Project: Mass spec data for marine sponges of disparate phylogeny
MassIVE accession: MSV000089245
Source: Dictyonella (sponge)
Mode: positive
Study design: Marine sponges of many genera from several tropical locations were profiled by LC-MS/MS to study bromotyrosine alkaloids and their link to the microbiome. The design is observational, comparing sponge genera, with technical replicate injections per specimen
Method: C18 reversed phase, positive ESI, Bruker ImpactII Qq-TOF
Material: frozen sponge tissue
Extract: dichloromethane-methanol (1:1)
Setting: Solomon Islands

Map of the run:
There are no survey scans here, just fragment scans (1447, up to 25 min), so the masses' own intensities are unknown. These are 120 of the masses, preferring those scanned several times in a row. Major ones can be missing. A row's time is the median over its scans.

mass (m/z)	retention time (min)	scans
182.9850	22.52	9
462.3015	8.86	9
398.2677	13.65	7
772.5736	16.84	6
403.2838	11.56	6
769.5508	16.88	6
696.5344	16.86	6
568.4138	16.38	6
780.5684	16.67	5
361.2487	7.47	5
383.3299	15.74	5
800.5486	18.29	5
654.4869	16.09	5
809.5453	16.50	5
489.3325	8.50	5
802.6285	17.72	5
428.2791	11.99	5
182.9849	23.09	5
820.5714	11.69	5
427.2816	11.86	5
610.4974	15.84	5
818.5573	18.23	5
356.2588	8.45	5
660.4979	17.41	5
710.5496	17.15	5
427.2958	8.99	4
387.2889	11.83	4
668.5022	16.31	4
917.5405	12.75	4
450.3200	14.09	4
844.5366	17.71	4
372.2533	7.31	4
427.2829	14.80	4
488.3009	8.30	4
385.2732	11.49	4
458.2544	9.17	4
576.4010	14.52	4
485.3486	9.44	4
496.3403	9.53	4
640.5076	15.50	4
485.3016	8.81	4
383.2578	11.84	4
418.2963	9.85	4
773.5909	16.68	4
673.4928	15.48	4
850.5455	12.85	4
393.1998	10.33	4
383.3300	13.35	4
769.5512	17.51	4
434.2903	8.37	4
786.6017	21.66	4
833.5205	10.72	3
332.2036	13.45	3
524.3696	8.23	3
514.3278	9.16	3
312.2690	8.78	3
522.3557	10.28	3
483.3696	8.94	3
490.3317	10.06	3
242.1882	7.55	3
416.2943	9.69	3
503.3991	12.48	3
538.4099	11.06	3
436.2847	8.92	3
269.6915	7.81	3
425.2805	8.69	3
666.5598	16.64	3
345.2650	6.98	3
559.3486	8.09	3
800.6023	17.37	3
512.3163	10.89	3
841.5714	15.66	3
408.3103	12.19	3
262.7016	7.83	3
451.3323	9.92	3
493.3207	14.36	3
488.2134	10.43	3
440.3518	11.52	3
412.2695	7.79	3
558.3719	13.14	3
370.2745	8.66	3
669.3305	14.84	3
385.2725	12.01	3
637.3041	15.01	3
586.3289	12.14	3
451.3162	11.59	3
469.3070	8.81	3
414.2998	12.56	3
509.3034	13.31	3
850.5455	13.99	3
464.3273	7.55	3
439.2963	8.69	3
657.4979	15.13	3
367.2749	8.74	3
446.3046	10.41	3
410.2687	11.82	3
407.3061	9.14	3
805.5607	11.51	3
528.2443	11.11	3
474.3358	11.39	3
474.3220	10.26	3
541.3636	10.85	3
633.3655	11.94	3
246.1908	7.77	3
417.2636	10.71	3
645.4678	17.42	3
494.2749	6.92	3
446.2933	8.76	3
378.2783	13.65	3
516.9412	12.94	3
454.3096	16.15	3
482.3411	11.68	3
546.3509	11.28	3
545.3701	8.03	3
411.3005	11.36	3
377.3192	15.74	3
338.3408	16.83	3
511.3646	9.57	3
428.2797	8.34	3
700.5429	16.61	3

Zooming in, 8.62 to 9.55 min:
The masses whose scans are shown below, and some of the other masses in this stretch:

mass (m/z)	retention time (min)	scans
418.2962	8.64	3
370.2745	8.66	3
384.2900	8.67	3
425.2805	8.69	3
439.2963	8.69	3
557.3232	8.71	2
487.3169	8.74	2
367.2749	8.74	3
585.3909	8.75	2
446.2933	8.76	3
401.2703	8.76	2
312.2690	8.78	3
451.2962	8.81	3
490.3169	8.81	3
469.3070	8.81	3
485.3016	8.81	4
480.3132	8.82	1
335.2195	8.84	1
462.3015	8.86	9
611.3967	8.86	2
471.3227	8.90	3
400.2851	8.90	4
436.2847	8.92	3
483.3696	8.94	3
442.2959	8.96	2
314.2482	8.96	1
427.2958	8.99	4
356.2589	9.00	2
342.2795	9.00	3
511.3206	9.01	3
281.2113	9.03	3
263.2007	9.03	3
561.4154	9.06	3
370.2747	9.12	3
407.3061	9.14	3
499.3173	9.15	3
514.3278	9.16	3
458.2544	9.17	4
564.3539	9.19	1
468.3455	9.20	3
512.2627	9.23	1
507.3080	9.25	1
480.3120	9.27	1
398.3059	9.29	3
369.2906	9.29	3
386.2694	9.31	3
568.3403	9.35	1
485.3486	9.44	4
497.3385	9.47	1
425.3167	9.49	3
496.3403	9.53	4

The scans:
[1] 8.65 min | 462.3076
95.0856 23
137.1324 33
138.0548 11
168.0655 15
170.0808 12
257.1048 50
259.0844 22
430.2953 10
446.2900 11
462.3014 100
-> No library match. Formula: undetermined. Small ions: 95.0856 C7H11+.

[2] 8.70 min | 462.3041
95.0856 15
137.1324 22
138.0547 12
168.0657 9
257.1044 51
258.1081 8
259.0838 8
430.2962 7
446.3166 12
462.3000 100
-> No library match. Formula: undetermined. Small ions: 95.0856 C7H11+.

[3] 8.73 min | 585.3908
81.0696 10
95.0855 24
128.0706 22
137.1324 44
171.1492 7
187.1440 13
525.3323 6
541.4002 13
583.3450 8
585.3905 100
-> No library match. Formula: undetermined. Neutral losses: CO2 to 541.4002. Small ions: 95.0855 C7H11+, 81.0696 C6H9+.

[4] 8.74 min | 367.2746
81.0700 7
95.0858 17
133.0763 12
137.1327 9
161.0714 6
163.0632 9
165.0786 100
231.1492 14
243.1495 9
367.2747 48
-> Best ion formula, uncertain: C24H35N2O+. Much of the strong signal is not assigned to this ion.

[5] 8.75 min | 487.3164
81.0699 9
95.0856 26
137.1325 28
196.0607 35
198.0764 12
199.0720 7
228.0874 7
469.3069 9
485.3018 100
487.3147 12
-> Best ion formula, uncertain: C28H43N2O5+.
Peak formulas, by exact mass: 81.0699 = C6H9+; 95.0856 = C7H11+; 196.0607 = C9H10NO4+; 198.0764 = C9H12NO4+; 199.0720 = C8H11N2O4+; 228.0874 = C10H14NO5+; 469.3069 = C28H41N2O4+ (H2O lost); 487.3147 = C28H43N2O5+ precursor

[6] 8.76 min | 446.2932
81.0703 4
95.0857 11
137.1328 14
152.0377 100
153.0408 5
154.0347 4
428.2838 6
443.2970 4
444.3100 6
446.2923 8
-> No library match. Ranked ion formulas (unconfirmed): C23H44NO5S+, score 0.66. Top candidate: [M+H]+ of C23H43NO5S. Under C23H44NO5S+: peaks explained: 428.2838 C23H42NO4S+, 152.0377 C4H10NO3S+, 95.0857 C7H11+, 81.0703 C6H9+.

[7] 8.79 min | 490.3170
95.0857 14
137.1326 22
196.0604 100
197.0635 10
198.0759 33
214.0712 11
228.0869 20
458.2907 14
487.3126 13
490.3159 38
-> Best ion formula, uncertain: C28H44NO6+.
Peak formulas, by exact mass: 95.0857 = C7H11+; 196.0604 = C9H10NO4+; 198.0759 = C9H12NO4+; 214.0712 = C9H12NO5+; 228.0869 = C10H14NO5+; 458.2907 = C27H40NO5+ (CH4O lost); 490.3159 = C28H44NO6+ precursor

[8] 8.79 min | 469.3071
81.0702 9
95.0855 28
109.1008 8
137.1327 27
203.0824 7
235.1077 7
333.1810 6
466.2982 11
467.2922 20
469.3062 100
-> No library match. Formula: undetermined. Small ions: 109.1008 C8H13+, 95.0855 C7H11+, 81.0702 C6H9+.

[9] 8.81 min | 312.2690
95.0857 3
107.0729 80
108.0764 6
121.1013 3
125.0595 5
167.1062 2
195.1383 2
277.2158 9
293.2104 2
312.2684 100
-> Likely formula C22H33N ([M+H]+, ion C22H34N+).
Peak formulas, by exact mass: 95.0857 = C7H11+; 312.2684 = C22H34N+ precursor

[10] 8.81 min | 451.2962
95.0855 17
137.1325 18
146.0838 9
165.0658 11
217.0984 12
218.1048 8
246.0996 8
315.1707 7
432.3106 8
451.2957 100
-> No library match. Ranked ion formulas (unconfirmed): C28H39N2O3+, score 0.38. Small ions: 95.0855 C7H11+.

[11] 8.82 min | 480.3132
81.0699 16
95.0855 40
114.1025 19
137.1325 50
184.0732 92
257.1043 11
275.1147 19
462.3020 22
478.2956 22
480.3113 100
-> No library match. Formula: undetermined. Neutral losses: H2O to 462.3020. Small ions: 95.0855 C7H11+, 81.0699 C6H9+.

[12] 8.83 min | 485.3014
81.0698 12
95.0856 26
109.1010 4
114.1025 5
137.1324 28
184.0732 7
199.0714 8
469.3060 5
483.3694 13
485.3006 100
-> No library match. Formula: undetermined. Small ions: 109.1010 C8H13+, 95.0856 C7H11+, 81.0698 C6H9+.

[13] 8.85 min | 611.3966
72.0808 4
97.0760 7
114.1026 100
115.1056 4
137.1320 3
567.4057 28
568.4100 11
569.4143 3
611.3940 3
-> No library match. Formula: undetermined. Neutral losses: CO2 to 567.4057. Small ions: 97.0760 C5H9N2+.

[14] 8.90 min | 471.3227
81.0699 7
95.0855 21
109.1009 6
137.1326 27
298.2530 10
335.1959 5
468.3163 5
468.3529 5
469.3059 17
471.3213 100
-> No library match. Ranked ion formulas (unconfirmed): C28H43N2O4+, score 0.16. Small ions: 109.1009 C8H13+, 95.0855 C7H11+, 81.0699 C6H9+.

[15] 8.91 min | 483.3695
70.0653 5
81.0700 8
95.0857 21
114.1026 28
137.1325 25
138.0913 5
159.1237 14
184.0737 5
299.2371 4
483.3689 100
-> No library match. Ranked ion formulas (unconfirmed): C29H47N4O2+, score 0.23. Small ions: 95.0857 C7H11+, 81.0700 C6H9+, 70.0653 C4H8N+. Commonly read as 70.0653 (proline immonium), though other structures fit.

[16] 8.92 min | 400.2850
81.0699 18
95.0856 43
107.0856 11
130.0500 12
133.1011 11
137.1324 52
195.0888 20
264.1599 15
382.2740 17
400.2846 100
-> Best ion formula, uncertain: C25H38NO3+.
Peak formulas, by exact mass: 81.0699 = C6H9+; 95.0856 = C7H11+; 107.0856 = C8H11+; 130.0500 = C5H8NO3+; 133.1011 = C10H13+; 264.1599 = C15H22NO3+ (C10H16 lost); 382.2740 = C25H36NO2+ (H2O lost); 400.2846 = C25H38NO3+ precursor

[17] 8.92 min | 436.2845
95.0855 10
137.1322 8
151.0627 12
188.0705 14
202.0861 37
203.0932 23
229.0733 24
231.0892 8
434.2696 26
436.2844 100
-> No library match. Formula: undetermined. Small ions: 95.0855 C7H11+.

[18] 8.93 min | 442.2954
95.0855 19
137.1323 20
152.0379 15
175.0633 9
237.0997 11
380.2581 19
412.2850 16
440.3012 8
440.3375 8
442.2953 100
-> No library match. Formula: undetermined. Neutral losses: CH2O to 412.2850. Small ions: 95.0855 C7H11+.

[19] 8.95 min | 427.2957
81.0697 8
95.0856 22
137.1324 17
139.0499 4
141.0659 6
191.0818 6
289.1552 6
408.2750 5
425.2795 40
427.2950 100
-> Best ion formula, uncertain: C26H39N2O3+.
Peak formulas, by exact mass: 81.0697 = C6H9+; 95.0856 = C7H11+; 139.0499 = C6H7N2O2+; 141.0659 = C6H9N2O2+; 191.0818 = C10H11N2O2+; 289.1552 = C16H21N2O3+ (C10H18 lost); 427.2950 = C26H39N2O3+ precursor

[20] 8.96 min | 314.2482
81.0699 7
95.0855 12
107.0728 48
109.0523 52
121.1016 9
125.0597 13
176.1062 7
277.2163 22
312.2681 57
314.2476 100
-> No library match. Formula: undetermined. Small ions: 121.1016 C9H13+, 95.0855 C7H11+, 81.0699 C6H9+.

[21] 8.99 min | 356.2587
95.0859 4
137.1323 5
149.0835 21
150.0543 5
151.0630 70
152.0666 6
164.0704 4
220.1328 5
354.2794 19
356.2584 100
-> Likely formula C23H33NO2 ([M+H]+, ion C23H34NO2+).
Peak formulas, by exact mass: 95.0859 = C7H11+; 150.0543 = C8H8NO2+; 164.0704 = C9H10NO2+ (C14H24 lost); 220.1328 = C13H18NO2+ (C10H16 lost); 356.2584 = C23H34NO2+ precursor

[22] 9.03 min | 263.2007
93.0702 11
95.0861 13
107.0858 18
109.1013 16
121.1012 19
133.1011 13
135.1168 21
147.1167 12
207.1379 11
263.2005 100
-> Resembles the [M+H-H2O]+ spectrum of FA 18:3;O (m/z 277.2162); the precursor differs by -CH2. That gives C17H27O2+. Treat the relationship as a lead only.
Peak formulas, by exact mass: 93.0702 = C7H9+ (C10H18O2 lost); 95.0861 = C7H11+ (C10H16O2 lost); 107.0858 = C8H11+ (C9H16O2 lost); 109.1013 = C8H13+ (C9H14O2 lost); 121.1012 = C9H13+ (C8H14O2 lost); 133.1011 = C10H13+ (C7H14O2 lost); 135.1168 = C10H15+ (C7H12O2 lost); 147.1167 = C11H15+ (C6H12O2 lost); 207.1379 = C13H19O2+ (C4H8 lost); 263.2005 = C17H27O2+ precursor

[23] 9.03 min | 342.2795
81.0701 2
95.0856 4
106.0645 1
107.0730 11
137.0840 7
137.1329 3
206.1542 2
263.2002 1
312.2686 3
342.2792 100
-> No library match. Ranked ion formulas (unconfirmed): C23H36NO+, score 0.86. Top candidate: [M+H]+ of C23H35NO. Under C23H36NO+: peaks explained: 312.2686 C22H34N+, 206.1542 C13H20NO+, 106.0645 C7H8N+, 95.0856 C7H11+, 81.0701 C6H9+. Neutral losses: CH2O to 312.2686.

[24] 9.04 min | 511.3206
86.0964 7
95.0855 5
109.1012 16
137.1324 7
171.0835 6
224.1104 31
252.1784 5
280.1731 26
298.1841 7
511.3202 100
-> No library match. Ranked ion formulas (unconfirmed): C27H47N2O5S+, score 0.31. Small ions: 109.1012 C8H13+, 95.0855 C7H11+, 86.0964 C5H12N+.

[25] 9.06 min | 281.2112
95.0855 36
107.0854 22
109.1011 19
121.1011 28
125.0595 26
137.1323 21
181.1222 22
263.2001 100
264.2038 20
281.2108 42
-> The ion is C17H29O3+.
Peak formulas, by exact mass: 95.0855 = C7H11+ (C10H18O3 lost); 107.0854 = C8H11+ (C9H18O3 lost); 109.1011 = C8H13+ (C9H16O3 lost); 121.1011 = C9H13+ (C8H16O3 lost); 125.0595 = C7H9O2+ (C10H20O lost); 181.1222 = C11H17O2+ (C6H12O lost); 263.2001 = C17H27O2+ (H2O lost); 281.2108 = C17H29O3+ precursor

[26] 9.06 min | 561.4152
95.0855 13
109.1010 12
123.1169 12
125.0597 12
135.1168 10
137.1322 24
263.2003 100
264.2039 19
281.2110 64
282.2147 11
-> The ion is C34H57O6+.
Peak formulas, by exact mass: 95.0855 = C7H11+; 109.1010 = C8H13+; 123.1169 = C9H15+; 125.0597 = C7H9O2+; 135.1168 = C10H15+; 263.2003 = C17H27O2+; 281.2110 = C17H29O3+

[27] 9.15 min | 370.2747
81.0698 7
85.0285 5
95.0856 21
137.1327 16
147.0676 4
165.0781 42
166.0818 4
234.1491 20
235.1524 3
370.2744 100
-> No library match. Ranked ion formulas (unconfirmed): C24H36NO2+, score 0.72. Top candidate: [M+H]+ of C24H35NO2. Under C24H36NO2+: peaks explained: 234.1491 C14H20NO2+, 95.0856 C7H11+, 85.0285 C4H5O2+, 81.0698 C6H9+.

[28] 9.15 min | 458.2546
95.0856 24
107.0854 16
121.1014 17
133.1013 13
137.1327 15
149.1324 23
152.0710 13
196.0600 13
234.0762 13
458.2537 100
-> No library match. Ranked ion formulas (unconfirmed): C26H36NO6+, score 0.84. Top candidate: [M+H]+ of C26H35NO6. Under C26H36NO6+: fragment formulas: 234.0762 C12H12NO4+, 196.0600 C9H10NO4+, 152.0710 C8H10NO2+, 149.1324 C11H17+, 133.1013 C10H13+, 121.1014 C9H13+, 107.0854 C8H11+, 95.0856 C7H11+.

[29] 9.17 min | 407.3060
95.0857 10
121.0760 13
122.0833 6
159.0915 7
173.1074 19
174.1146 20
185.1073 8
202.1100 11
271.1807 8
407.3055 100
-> Best ion formula, uncertain: C27H39N2O+.
Peak formulas, by exact mass: 95.0857 = C7H11+; 121.0760 = C7H9N2+; 159.0915 = C10H11N2+; 173.1074 = C11H13N2+; 185.1073 = C12H13N2+; 271.1807 = C17H23N2O+ (C10H16 lost); 407.3055 = C27H39N2O+ precursor

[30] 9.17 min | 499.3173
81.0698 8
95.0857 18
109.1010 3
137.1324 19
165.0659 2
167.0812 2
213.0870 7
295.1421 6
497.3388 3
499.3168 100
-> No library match. Ranked ion formulas (unconfirmed): C29H43N2O5+, score 0.16; C26H47N2O5S+, score 0.10. Small ions: 109.1010 C8H13+, 95.0857 C7H11+, 81.0698 C6H9+.

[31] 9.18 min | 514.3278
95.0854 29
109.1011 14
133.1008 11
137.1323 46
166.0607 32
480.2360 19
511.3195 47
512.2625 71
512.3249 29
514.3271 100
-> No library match. Formula: undetermined. Small ions: 133.1008 C10H13+, 109.1011 C8H13+, 95.0854 C7H11+.

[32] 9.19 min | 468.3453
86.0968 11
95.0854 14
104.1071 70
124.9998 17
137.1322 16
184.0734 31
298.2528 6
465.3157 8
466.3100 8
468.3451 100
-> Probably LPC O-15:0, C23H50NO6P, as [M+H]+.
Peak formulas, by exact mass: 86.0968 = C5H12N+; 95.0854 = C7H11+; 104.1071 = C5H14NO+; 124.9998 = C2H6O4P+; 184.0734 = C5H15NO4P+; 468.3451 = C23H51NO6P+ precursor

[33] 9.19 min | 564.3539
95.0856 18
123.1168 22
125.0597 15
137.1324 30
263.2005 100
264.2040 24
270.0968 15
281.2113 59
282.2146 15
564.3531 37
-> Best ion formula, uncertain: C31H50NO8+.
Peak formulas, by exact mass: 95.0856 = C7H11+; 123.1168 = C9H15+; 125.0597 = C7H9O2+; 263.2005 = C17H27O2+; 270.0968 = C12H16NO6+; 281.2113 = C17H29O3+

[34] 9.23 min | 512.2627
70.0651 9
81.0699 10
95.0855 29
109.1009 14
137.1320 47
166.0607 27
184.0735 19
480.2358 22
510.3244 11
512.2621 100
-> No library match. Formula: undetermined. Neutral losses: CH4O to 480.2358. Small ions: 109.1009 C8H13+, 95.0855 C7H11+, 81.0699 C6H9+, 70.0651 C4H8N+. Commonly read as 70.0651 (proline immonium), though other structures fit.

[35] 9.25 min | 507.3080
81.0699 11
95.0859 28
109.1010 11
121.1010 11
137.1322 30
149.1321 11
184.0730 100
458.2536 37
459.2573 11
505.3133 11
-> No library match. Formula: undetermined. Small ions: 149.1321 C11H17+, 121.1010 C9H13+, 109.1010 C8H13+, 95.0859 C7H11+, 81.0699 C6H9+.

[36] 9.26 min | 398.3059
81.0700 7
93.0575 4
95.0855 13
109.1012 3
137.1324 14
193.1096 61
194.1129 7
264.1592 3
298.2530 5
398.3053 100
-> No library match. Ranked ion formulas (unconfirmed): C26H40NO2+, score 0.46. Small ions: 109.1012 C8H13+, 95.0855 C7H11+, 81.0700 C6H9+.

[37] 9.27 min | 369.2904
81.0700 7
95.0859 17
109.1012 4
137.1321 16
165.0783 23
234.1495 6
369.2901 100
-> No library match. Formula: undetermined. Small ions: 109.1012 C8H13+, 95.0859 C7H11+, 81.0700 C6H9+.

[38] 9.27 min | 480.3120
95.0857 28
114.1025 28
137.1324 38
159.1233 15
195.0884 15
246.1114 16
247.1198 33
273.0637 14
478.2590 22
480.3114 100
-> Likely formula C23H46NO7P ([M+H]+, ion C23H47NO7P+). Likely class: Glycerophospholipids. A better scan would help confirm this.
Peak formulas, by exact mass: 95.0857 = C7H11+; 480.3114 = C23H47NO7P+ precursor
Possible structures for C23H46NO7P [M+H]+ (probability): GP-NAE 18:1, CCCCCCCCC=CCCCCCCCC(=O)NCCOP(=O)(O)OCC(O)CO (0.42); none of these (0.58)

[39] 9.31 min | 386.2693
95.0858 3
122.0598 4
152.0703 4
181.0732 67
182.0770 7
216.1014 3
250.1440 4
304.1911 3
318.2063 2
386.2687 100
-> Best ion formula, uncertain: C24H36NO3+.
Peak formulas, by exact mass: 95.0858 = C7H11+; 122.0598 = C7H8NO+; 152.0703 = C8H10NO2+; 250.1440 = C14H20NO3+ (C10H16 lost); 304.1911 = C18H26NO3+ (C6H10 lost); 386.2687 = C24H36NO3+ precursor
Possible structures for C24H35NO3 [M+H]+ (probability): COC(=O)c1ccc(OC)c(NCC=C(C)CCC=C(C)CCC=C(C)C)c1 (0.10); none of these (0.90)

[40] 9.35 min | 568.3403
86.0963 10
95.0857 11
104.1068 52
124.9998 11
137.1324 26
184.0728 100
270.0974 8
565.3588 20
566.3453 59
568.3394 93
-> LPC 22:6, C30H50NO7P, [M+H]+; lysophosphatidylcholine by its class-specific fragments. The chain is known only by its carbons and double bonds.
Peak formulas, by exact mass: 86.0963 = C5H12N+; 95.0857 = C7H11+; 104.1068 = C5H14NO+; 124.9998 = C2H6O4P+; 184.0728 = C5H15NO4P+; 568.3394 = C30H51NO7P+ precursor

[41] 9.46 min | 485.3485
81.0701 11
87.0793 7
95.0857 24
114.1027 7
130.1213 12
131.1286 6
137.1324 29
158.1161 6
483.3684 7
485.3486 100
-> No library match. Formula: undetermined. Small ions: 131.1286 C5H15N4+, 95.0857 C7H11+, 81.0701 C6H9+.

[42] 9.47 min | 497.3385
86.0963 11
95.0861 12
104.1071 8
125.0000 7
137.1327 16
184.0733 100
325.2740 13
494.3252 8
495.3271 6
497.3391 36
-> Best ion formula, uncertain: C24H51NO7P+. The selected precursor is its M+1 isotope peak.

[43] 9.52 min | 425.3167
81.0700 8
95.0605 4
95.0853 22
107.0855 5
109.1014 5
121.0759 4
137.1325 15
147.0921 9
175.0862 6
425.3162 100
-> Best ion formula, uncertain: C27H41N2O2+.
Peak formulas, by exact mass: 81.0700 = C6H9+; 95.0605 = C5H7N2+; 95.0853 = C7H11+; 107.0855 = C8H11+; 109.1014 = C8H13+; 121.0759 = C7H9N2+; 147.0921 = C9H11N2+; 175.0862 = C10H11N2O+; 425.3162 = C27H41N2O2+ precursor
Possible structures for C27H40N2O2 [M+H]+ (probability): CC(CCC(=O)O)C1CCC2C3CC=C4C(C)(C)c5[nH]ncc5CC4(C)C3CCC12C (0.22); none of these (0.78)

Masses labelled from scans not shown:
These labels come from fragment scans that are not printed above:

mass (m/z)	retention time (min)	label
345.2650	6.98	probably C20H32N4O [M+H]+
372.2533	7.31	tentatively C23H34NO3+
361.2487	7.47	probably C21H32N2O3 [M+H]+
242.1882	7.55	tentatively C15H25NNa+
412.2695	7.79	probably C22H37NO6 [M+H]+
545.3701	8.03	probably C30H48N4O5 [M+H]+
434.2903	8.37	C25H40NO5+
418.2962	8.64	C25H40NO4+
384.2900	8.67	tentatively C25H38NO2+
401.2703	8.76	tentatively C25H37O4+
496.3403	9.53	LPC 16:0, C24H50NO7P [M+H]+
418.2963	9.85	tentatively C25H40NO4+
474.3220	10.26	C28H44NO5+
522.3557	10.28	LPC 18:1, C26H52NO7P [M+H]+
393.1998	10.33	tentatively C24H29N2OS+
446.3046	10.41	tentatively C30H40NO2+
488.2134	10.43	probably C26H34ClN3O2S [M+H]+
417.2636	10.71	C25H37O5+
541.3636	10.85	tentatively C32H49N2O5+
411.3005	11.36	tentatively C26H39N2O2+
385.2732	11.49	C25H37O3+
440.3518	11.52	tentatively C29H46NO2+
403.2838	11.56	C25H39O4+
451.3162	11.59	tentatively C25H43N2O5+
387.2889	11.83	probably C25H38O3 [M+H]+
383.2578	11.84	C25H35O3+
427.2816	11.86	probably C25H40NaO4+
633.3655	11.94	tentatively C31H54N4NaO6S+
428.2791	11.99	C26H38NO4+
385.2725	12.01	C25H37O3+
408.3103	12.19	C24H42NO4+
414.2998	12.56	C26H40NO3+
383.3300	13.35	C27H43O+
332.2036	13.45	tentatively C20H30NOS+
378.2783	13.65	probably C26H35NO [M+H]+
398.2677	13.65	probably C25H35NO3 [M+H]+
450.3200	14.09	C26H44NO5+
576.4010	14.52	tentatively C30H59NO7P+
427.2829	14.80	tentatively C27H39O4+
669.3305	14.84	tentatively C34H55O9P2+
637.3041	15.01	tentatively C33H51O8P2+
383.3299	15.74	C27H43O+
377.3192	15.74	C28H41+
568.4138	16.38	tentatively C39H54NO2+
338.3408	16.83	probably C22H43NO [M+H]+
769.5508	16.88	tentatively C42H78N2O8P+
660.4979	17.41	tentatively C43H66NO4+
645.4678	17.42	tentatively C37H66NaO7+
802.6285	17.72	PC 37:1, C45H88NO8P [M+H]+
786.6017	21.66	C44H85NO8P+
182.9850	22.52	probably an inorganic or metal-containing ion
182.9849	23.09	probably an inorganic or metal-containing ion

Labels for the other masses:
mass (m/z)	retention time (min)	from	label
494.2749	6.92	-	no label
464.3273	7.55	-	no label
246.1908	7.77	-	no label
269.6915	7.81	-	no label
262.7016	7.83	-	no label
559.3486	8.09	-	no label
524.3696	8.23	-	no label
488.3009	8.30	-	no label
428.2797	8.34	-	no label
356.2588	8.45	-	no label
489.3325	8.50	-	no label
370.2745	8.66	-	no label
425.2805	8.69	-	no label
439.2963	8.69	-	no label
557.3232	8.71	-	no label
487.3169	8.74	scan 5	tentatively C28H43N2O5+
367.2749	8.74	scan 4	tentatively C24H35N2O+ (the spectrum may be mixed)
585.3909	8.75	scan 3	no label
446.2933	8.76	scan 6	no label
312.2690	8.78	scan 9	probably C22H33N [M+H]+
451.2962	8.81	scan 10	no label
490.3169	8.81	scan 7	tentatively C28H44NO6+
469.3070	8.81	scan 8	no label
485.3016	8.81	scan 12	no label
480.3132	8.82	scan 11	no label
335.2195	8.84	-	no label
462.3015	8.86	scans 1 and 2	no label
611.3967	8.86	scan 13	no label
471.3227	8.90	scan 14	no label
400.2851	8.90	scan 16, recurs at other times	tentatively C25H38NO3+ (perhaps background, or a peak's tail)
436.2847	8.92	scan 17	no label
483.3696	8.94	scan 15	no label
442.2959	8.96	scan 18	no label
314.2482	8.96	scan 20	no label
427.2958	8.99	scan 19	tentatively C26H39N2O3+
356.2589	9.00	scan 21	probably C23H33NO2 [M+H]+
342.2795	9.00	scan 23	no label
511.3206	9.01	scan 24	no label
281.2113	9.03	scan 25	C17H29O3+
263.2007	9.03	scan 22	C17H27O2+
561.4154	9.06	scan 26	C34H57O6+
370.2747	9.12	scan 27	no label
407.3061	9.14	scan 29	tentatively C27H39N2O+
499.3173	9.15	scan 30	no label
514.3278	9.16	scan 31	no label
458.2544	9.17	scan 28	no label
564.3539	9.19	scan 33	tentatively C31H50NO8+
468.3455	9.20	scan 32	likely LPC O-15:0, C23H50NO6P [M+H]+
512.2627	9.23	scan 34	no label
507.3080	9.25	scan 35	no label
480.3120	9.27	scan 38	probably C23H46NO7P [M+H]+
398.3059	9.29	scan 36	no label
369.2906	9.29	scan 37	no label
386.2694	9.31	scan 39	tentatively C24H36NO3+
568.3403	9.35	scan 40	LPC 22:6, C30H50NO7P [M+H]+
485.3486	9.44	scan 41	no label
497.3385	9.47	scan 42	perhaps an isotope peak of C24H51NO7P+
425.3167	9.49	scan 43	tentatively C27H41N2O2+
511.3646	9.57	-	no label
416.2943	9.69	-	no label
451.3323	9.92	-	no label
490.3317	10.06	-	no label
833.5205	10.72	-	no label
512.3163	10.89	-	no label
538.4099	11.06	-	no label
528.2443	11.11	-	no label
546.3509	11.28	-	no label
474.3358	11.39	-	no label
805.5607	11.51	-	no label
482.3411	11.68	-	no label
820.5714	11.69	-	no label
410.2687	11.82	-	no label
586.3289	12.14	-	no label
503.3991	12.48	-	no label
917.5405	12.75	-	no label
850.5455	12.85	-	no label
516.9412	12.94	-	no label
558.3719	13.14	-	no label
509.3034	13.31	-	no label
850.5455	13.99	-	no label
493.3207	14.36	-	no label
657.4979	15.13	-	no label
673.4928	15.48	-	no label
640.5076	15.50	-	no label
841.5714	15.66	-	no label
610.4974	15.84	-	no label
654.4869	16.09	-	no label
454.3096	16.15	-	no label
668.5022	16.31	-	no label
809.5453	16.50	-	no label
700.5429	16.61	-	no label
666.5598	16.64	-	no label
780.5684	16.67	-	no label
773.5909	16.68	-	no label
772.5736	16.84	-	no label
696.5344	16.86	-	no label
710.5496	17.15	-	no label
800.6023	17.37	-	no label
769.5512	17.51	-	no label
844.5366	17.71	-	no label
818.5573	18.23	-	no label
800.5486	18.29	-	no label